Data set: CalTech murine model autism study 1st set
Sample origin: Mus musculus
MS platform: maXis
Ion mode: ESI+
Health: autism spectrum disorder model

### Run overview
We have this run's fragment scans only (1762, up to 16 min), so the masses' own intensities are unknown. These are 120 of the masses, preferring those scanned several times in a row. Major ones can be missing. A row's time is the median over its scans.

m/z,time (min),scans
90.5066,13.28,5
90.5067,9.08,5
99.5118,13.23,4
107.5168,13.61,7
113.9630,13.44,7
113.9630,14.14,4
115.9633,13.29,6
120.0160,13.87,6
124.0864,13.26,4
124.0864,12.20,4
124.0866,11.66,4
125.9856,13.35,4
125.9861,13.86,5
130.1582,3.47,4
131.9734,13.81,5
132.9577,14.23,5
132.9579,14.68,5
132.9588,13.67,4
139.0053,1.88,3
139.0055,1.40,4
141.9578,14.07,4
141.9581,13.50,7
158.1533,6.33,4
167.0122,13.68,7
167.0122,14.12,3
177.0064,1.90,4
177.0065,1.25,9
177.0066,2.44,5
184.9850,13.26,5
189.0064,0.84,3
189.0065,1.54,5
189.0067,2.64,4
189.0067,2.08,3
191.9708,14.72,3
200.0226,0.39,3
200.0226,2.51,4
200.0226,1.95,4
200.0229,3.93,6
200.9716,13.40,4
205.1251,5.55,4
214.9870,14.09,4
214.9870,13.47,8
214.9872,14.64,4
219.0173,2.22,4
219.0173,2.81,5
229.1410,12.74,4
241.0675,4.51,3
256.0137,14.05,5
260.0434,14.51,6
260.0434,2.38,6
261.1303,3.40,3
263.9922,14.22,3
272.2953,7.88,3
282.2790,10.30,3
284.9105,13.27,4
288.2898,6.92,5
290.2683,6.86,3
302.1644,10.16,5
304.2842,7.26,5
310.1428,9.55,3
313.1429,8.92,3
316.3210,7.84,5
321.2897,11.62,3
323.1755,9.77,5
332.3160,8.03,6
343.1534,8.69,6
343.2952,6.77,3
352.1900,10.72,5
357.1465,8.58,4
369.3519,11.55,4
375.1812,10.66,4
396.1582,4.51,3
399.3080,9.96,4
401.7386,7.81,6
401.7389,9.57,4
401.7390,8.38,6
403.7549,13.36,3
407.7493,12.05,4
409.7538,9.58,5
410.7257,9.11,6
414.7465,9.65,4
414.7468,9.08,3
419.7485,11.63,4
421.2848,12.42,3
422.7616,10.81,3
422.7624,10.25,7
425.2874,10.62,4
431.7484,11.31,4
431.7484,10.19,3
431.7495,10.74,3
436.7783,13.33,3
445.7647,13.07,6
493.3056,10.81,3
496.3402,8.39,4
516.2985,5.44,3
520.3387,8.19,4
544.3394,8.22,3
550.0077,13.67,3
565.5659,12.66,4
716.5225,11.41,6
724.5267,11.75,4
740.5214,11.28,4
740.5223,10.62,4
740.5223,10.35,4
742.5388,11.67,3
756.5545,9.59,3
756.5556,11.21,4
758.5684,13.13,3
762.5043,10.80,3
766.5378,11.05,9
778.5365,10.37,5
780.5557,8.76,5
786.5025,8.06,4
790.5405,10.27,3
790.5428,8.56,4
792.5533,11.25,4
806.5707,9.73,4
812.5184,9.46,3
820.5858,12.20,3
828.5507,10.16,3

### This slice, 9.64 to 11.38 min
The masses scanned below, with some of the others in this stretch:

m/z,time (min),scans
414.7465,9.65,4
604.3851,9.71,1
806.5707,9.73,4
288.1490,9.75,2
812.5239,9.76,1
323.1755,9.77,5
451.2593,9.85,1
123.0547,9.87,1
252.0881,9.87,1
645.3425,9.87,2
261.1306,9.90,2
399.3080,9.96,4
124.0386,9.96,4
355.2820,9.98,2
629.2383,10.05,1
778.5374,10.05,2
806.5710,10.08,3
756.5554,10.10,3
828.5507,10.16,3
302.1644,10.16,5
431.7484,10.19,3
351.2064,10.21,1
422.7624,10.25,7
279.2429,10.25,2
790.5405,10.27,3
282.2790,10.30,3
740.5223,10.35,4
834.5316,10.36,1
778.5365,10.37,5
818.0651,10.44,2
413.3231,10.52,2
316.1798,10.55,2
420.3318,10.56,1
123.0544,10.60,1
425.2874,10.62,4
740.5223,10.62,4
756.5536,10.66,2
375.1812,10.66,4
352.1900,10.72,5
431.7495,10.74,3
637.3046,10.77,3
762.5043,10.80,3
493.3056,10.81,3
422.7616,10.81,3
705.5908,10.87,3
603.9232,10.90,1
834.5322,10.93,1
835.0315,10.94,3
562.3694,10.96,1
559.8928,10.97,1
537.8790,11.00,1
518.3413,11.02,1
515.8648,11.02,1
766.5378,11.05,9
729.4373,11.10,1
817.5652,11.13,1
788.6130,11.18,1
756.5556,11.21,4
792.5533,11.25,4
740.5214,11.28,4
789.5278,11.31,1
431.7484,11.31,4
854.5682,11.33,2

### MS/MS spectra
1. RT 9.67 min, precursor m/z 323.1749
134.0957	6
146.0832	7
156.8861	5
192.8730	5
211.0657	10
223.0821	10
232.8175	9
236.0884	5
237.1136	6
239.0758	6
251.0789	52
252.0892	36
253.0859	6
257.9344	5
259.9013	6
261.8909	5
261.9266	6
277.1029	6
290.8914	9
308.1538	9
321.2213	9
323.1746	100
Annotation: Ion C20H23N2O2+, likely [M+H]+ of C20H22N2O2; structure open.

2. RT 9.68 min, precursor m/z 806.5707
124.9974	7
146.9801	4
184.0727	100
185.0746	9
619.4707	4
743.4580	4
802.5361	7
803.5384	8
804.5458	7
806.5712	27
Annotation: Ion C46H81NO8P+, likely [M+H]+ of C46H80NO8P; structure open. Class: Glycerophospholipids. This scan alone may not settle the call.
Peak formulas, by exact mass: 184.0727 = C5H15NO4P+ | 806.5712 = precursor

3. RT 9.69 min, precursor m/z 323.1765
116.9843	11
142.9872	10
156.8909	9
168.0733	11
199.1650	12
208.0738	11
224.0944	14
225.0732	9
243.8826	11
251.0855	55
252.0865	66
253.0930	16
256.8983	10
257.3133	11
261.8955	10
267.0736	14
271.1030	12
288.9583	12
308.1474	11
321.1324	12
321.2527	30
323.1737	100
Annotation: Ion formula probably C20H23N2O2+. Some main peaks are unassigned, so the spectrum may be mixed.

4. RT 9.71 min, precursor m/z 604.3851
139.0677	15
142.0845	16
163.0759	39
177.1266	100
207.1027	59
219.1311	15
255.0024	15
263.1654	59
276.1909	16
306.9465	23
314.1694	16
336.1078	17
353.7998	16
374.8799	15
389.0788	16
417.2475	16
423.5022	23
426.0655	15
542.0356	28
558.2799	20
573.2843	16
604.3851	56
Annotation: Ion formula probably C34H54NO8+.

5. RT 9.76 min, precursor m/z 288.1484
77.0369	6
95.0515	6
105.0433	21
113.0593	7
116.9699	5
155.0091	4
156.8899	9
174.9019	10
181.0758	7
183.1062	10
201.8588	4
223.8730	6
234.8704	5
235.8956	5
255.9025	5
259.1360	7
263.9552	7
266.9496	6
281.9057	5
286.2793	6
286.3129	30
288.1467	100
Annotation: Ion formula probably C19H18N3+.

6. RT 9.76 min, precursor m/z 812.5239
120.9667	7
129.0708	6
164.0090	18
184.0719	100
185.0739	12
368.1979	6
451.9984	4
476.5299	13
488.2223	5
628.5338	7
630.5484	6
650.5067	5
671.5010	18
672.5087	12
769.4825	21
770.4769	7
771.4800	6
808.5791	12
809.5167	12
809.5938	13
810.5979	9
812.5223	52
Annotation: Ion formula probably C45H76NNaO8P+. Another ion of the same compound would help confirm this.

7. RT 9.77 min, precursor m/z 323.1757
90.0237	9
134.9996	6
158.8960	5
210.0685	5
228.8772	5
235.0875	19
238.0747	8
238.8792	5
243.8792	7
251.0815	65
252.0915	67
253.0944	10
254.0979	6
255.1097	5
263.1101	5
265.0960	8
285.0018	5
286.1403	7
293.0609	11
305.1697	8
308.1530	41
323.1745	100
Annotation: Ion C20H23N2O2+, likely [M+H]+ of C20H22N2O2; structure open. Class: Anthracenes.
Peak formulas, by exact mass: 235.0875 = C15H11N2O+ loss of C5H12O | 251.0815 = C15H11N2O2+ loss of C5H12 | 265.0960 = C16H13N2O2+ loss of C4H10 | 308.1530 = C19H20N2O2+• | 323.1745 = precursor
Structure candidates for C20H22N2O2 [M+H]+, most likely first: 1-(methylamino)-4-(pentylamino)anthracene-9,10-dione, CCCCCNc1ccc(NC)c2c1C(=O)c1ccccc1C2=O, p=0.44 | something else, p=0.56

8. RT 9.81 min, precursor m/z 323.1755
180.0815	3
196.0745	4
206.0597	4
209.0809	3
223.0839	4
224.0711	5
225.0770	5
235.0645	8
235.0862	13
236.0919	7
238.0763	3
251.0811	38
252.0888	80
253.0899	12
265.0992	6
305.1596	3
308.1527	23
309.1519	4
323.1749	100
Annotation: Tentatively 1-(methylamino)-4-(pentylamino)anthracene-9,10-dione, CCCCCNc1ccc(NC)c2c1C(=O)c1ccccc1C2=O or a related isomer (C20H22N2O2, [M+H]+). Class: Anthracenes.
Peak formulas, by exact mass: 196.0745 = C13H10NO+ loss of C7H13NO | 206.0597 = C14H8NO+ loss of C6H15NO | 224.0711 = C14H10NO2+ loss of C6H13N | 235.0862 = C15H11N2O+ loss of C5H12O | 251.0811 = C15H11N2O2+ loss of C5H12 | 252.0888 = C15H12N2O2+• | 308.1527 = C19H20N2O2+• | 323.1749 = precursor
Structure candidates for C20H22N2O2 [M+H]+, most likely first: 1-(methylamino)-4-(pentylamino)anthracene-9,10-dione, CCCCCNc1ccc(NC)c2c1C(=O)c1ccccc1C2=O, p=0.13 | something else, p=0.87

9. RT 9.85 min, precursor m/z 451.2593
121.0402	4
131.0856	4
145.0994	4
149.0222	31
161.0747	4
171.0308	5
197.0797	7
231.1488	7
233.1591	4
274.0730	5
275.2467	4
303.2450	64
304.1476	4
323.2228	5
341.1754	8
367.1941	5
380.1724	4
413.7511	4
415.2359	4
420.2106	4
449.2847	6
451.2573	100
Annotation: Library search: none. No confident formula.

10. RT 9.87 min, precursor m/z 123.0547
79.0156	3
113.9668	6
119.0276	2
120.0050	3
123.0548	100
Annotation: Ion formula probably C6H7N2O+.

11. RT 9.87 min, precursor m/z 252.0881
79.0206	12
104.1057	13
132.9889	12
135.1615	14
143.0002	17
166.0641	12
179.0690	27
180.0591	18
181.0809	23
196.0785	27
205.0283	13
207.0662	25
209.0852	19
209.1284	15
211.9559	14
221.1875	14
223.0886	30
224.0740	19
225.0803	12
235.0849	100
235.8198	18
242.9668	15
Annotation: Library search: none. No confident formula. Mass differences fit CH3NO to 207.0662.

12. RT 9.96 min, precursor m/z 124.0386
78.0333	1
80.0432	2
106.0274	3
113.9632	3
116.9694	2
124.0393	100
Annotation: Ion C6H6NO2+, likely [M+H]+ of C6H5NO2; structure open.

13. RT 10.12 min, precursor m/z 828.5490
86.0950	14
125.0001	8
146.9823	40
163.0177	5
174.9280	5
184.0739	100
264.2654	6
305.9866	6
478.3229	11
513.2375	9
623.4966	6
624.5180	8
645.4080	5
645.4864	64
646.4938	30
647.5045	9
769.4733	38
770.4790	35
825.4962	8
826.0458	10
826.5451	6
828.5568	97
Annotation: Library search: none. No confident formula. Mass differences fit C3H9N to 769.4733.

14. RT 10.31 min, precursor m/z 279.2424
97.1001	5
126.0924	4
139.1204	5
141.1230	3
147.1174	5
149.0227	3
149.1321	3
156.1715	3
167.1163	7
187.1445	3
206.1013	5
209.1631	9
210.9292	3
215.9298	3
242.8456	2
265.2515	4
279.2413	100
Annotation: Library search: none. No confident formula.

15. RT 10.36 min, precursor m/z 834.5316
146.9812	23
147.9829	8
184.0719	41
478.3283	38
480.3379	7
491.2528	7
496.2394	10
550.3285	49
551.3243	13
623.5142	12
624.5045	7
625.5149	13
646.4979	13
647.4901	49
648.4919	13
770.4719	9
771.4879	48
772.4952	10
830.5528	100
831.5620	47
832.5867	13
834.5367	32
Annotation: Ion formula probably C46H77NO10P+.

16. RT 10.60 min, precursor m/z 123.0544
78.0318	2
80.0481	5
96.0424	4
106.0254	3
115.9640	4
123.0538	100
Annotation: Ion formula C6H7N2O+; adduct and structure open. This scan alone may not settle the call.

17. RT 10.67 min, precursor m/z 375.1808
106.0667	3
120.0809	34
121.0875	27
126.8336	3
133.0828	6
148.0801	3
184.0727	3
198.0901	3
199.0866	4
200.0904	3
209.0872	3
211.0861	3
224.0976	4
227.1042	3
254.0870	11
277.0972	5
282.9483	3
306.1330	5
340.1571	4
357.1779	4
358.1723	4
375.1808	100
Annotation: Ion C22H23N4O2+, likely [M+H]+ of C22H22N4O2; structure open. This scan alone may not settle the call.
Peak formulas, by exact mass: 120.0809 = C8H10N+ | 121.0875 = C8H11N+• | 198.0901 = C13H12NO+ loss of C9H11N3O | 199.0866 = C12H11N2O+ loss of C10H12N2O | 211.0861 = C13H11N2O+ loss of C9H12N2O | 277.0972 = C17H13N2O2+ loss of C5H10N2 | 306.1330 = C19H18N2O2+• | 375.1808 = precursor
Structure candidates for C22H22N4O2 [M+H]+, most likely first: 4,6-bis[(2,4-dimethylphenyl)diazenyl]benzene-1,3-diol, Cc1ccc(N=Nc2cc(N=Nc3ccc(C)cc3C)c(O)cc2O)c(C)c1, p=0.08 | Cc1ccc(NN=c2ccc(=O)c(=NNc3ccc(C)cc3C)c2=O)c(C)c1, p=0.08 | something else, p=0.84

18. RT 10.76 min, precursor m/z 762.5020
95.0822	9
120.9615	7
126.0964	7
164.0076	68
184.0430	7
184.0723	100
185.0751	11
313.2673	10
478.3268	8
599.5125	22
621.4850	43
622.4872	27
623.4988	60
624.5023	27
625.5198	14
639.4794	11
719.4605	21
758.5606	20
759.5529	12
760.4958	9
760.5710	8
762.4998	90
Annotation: Ion formula probably C41H74NNaO8P+. Class: Glycerophospholipids.
Peak formulas, by exact mass: 164.0076 = C2H8NNaO4P+ | 599.5125 = C36H72O4P+ loss of C5H2NNaO4 | 622.4872 = C35H70NNaO4P+ loss of C6H4O4 | 719.4605 = C39H69NaO8P+ loss of C2H5N | 762.4998 = precursor

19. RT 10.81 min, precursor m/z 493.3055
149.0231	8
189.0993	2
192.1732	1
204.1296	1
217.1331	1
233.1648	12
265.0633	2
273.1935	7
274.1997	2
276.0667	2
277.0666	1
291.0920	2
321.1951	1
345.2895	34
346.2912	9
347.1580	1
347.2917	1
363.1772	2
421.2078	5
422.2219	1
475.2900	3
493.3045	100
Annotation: Ion C30H41N2O4+, likely [M+H]+ of C30H40N2O4; structure open. Class: Benzene and substituted derivatives.
Peak formulas, by exact mass: 149.0231 = C8H5O3+ | 192.1732 = C13H22N+ | 233.1648 = C14H21N2O+ | 273.1935 = C17H25N2O+ | 321.1951 = C21H25N2O+ loss of C9H16O3 | 345.2895 = C22H37N2O+ loss of C8H4O3 | 421.2078 = C25H29N2O4+ loss of C5H12 | 493.3045 = precursor

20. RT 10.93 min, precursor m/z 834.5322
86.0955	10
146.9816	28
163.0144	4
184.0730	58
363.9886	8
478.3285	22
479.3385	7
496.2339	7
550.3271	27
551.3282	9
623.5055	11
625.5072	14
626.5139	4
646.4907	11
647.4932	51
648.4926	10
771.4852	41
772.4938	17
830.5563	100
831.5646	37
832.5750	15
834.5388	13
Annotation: Ion formula probably C46H77NO10P+.

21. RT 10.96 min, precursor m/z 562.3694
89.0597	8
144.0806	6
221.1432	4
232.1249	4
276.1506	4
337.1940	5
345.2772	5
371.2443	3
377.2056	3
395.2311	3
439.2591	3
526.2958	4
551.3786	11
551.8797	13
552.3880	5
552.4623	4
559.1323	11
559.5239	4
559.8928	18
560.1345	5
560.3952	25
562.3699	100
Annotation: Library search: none. No confident formula.

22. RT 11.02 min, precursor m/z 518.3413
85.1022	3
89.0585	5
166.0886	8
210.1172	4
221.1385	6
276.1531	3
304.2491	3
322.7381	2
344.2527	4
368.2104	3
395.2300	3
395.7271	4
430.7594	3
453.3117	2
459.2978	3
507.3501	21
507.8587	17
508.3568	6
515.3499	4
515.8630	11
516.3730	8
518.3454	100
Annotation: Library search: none. No confident formula.

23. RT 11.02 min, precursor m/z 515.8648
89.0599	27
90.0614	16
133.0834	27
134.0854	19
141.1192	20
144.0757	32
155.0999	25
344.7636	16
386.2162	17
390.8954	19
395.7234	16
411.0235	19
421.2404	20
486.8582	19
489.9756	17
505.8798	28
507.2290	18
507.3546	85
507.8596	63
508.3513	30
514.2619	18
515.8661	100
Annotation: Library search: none. No confident formula.

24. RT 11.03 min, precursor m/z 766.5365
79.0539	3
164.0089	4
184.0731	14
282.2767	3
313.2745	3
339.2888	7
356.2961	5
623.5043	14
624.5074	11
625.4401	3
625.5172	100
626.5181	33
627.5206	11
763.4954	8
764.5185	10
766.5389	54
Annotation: Ion formula C43H77NO8P+; adduct and structure open. Class: Glycerophospholipids.
Peak formulas, by exact mass: 184.0731 = C5H15NO4P+ | 339.2888 = C21H39O3+ | 356.2961 = C24H38NO+ | 623.5043 = C41H67O4+ | 624.5074 = C37H71NO4P+ loss of C6H6O4 | 625.5172 = C41H69O4+ loss of C2H8NO4P | 766.5389 = precursor

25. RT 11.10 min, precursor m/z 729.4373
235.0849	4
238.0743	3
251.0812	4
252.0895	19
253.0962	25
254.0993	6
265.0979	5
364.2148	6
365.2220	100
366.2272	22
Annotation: Ion formula C46H57N4O4+; adduct and structure open. Class: Anthracenes.
Peak formulas, by exact mass: 252.0895 = C15H12N2O2+• | 253.0962 = C15H13N2O2+ | 265.0979 = C16H13N2O2+ | 365.2220 = C23H29N2O2+

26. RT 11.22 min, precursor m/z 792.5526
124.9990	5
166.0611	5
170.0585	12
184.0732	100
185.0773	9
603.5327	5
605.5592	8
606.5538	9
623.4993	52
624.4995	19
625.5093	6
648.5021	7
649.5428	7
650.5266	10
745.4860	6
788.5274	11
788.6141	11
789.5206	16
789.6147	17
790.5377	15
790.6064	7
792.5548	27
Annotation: Ion formula probably C45H79NO8P+. Class: Glycerophospholipids.
Peak formulas, by exact mass: 124.9990 = C2H6O4P+ | 166.0611 = C5H13NO3P+ | 170.0585 = C11H8NO+ | 184.0732 = C5H15NO4P+ | 603.5327 = C39H71O4+ loss of C6H8NO4P | 605.5592 = C43H73O+ loss of C2H6NO7P | 624.4995 = C40H66NO4+ loss of C5H13O4P | 650.5266 = C39H73NO4P+ loss of C6H6O4 | 792.5548 = precursor

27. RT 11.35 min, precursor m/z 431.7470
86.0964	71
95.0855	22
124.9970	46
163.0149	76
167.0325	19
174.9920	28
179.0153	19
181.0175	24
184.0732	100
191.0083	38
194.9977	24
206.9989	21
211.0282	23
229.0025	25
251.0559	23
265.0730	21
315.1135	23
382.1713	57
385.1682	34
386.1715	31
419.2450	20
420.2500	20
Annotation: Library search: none. No confident formula.

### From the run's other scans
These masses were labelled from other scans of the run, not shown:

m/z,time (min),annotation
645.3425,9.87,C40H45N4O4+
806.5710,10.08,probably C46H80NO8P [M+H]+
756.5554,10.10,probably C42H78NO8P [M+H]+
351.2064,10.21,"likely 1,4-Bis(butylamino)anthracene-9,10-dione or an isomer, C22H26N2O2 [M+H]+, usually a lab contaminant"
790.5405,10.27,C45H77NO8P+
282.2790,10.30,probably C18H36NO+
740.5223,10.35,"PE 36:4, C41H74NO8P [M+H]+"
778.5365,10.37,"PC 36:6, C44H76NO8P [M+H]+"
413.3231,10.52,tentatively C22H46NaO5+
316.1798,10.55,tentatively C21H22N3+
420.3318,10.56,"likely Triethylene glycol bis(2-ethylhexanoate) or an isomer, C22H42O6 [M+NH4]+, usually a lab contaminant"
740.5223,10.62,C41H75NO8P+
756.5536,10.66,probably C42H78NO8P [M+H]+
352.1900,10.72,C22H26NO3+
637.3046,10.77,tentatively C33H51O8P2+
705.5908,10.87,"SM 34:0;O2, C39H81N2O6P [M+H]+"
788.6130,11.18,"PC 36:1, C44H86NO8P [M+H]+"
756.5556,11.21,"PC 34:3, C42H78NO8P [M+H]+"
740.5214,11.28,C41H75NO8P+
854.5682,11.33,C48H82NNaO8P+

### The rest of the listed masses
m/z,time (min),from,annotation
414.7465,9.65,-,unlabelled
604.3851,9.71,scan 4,tentatively C34H54NO8+
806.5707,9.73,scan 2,probably C46H80NO8P [M+H]+
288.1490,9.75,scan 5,tentatively C19H18N3+
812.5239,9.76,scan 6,tentatively C45H76NNaO8P+
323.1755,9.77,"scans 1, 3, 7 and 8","tentatively 1-(methylamino)-4-(pentylamino)anthracene-9,10-dione or an isomer, C20H22N2O2 [M+H]+"
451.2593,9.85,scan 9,unlabelled
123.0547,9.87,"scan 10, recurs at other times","tentatively C6H7N2O+ (perhaps background, or a peak's tail)"
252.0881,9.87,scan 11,unlabelled
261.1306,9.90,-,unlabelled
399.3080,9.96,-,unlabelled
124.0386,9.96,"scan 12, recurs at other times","probably C6H5NO2 [M+H]+ (perhaps background, or a peak's tail)"
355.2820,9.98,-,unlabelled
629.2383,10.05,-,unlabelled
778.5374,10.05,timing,probably [M+Na]+ of the molecule that gives 756.5554 (C42H78NO8P)
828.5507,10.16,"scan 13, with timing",probably [M+Na]+ of the molecule that gives 806.5710 (C46H80NO8P)
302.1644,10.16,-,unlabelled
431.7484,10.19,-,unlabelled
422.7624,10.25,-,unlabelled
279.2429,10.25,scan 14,unlabelled
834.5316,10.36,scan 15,tentatively C46H77NO10P+
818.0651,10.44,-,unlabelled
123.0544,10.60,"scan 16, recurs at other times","probably C6H7N2O+ (perhaps background, or a peak's tail)"
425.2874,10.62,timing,"probably [M+Na]+ of the molecule that gives 420.3318 (likely Triethylene glycol bis(2-ethylhexanoate) or an isomer), usually a lab contaminant"
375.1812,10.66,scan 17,probably C22H22N4O2 [M+H]+
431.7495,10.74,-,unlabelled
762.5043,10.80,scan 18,tentatively C41H74NNaO8P+
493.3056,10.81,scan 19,probably C30H40N2O4 [M+H]+
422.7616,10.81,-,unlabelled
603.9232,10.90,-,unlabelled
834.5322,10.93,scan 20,tentatively C46H77NO10P+
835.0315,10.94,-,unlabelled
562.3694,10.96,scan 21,unlabelled
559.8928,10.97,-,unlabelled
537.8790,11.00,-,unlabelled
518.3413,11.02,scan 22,unlabelled
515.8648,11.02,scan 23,unlabelled
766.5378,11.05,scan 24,C43H77NO8P+
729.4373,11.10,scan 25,C46H57N4O4+
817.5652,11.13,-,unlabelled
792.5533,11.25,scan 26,tentatively C45H79NO8P+
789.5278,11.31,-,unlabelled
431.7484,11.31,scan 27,unlabelled

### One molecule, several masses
- At 10.08 min, 2 masses probably come from one molecule, C46H80NO8P: 806.5710 [M+H]+ and 828.5507 [M+Na]+.
- At 10.10 min, 2 masses probably come from one molecule, C42H78NO8P: 756.5554 [M+H]+ and 778.5374 [M+Na]+.
- At 10.56 min, 2 masses probably come from one molecule, likely Triethylene glycol bis(2-ethylhexanoate) or an isomer (C22H42O6), usually a lab contaminant: 420.3318 [M+NH4]+ and 425.2874 [M+Na]+.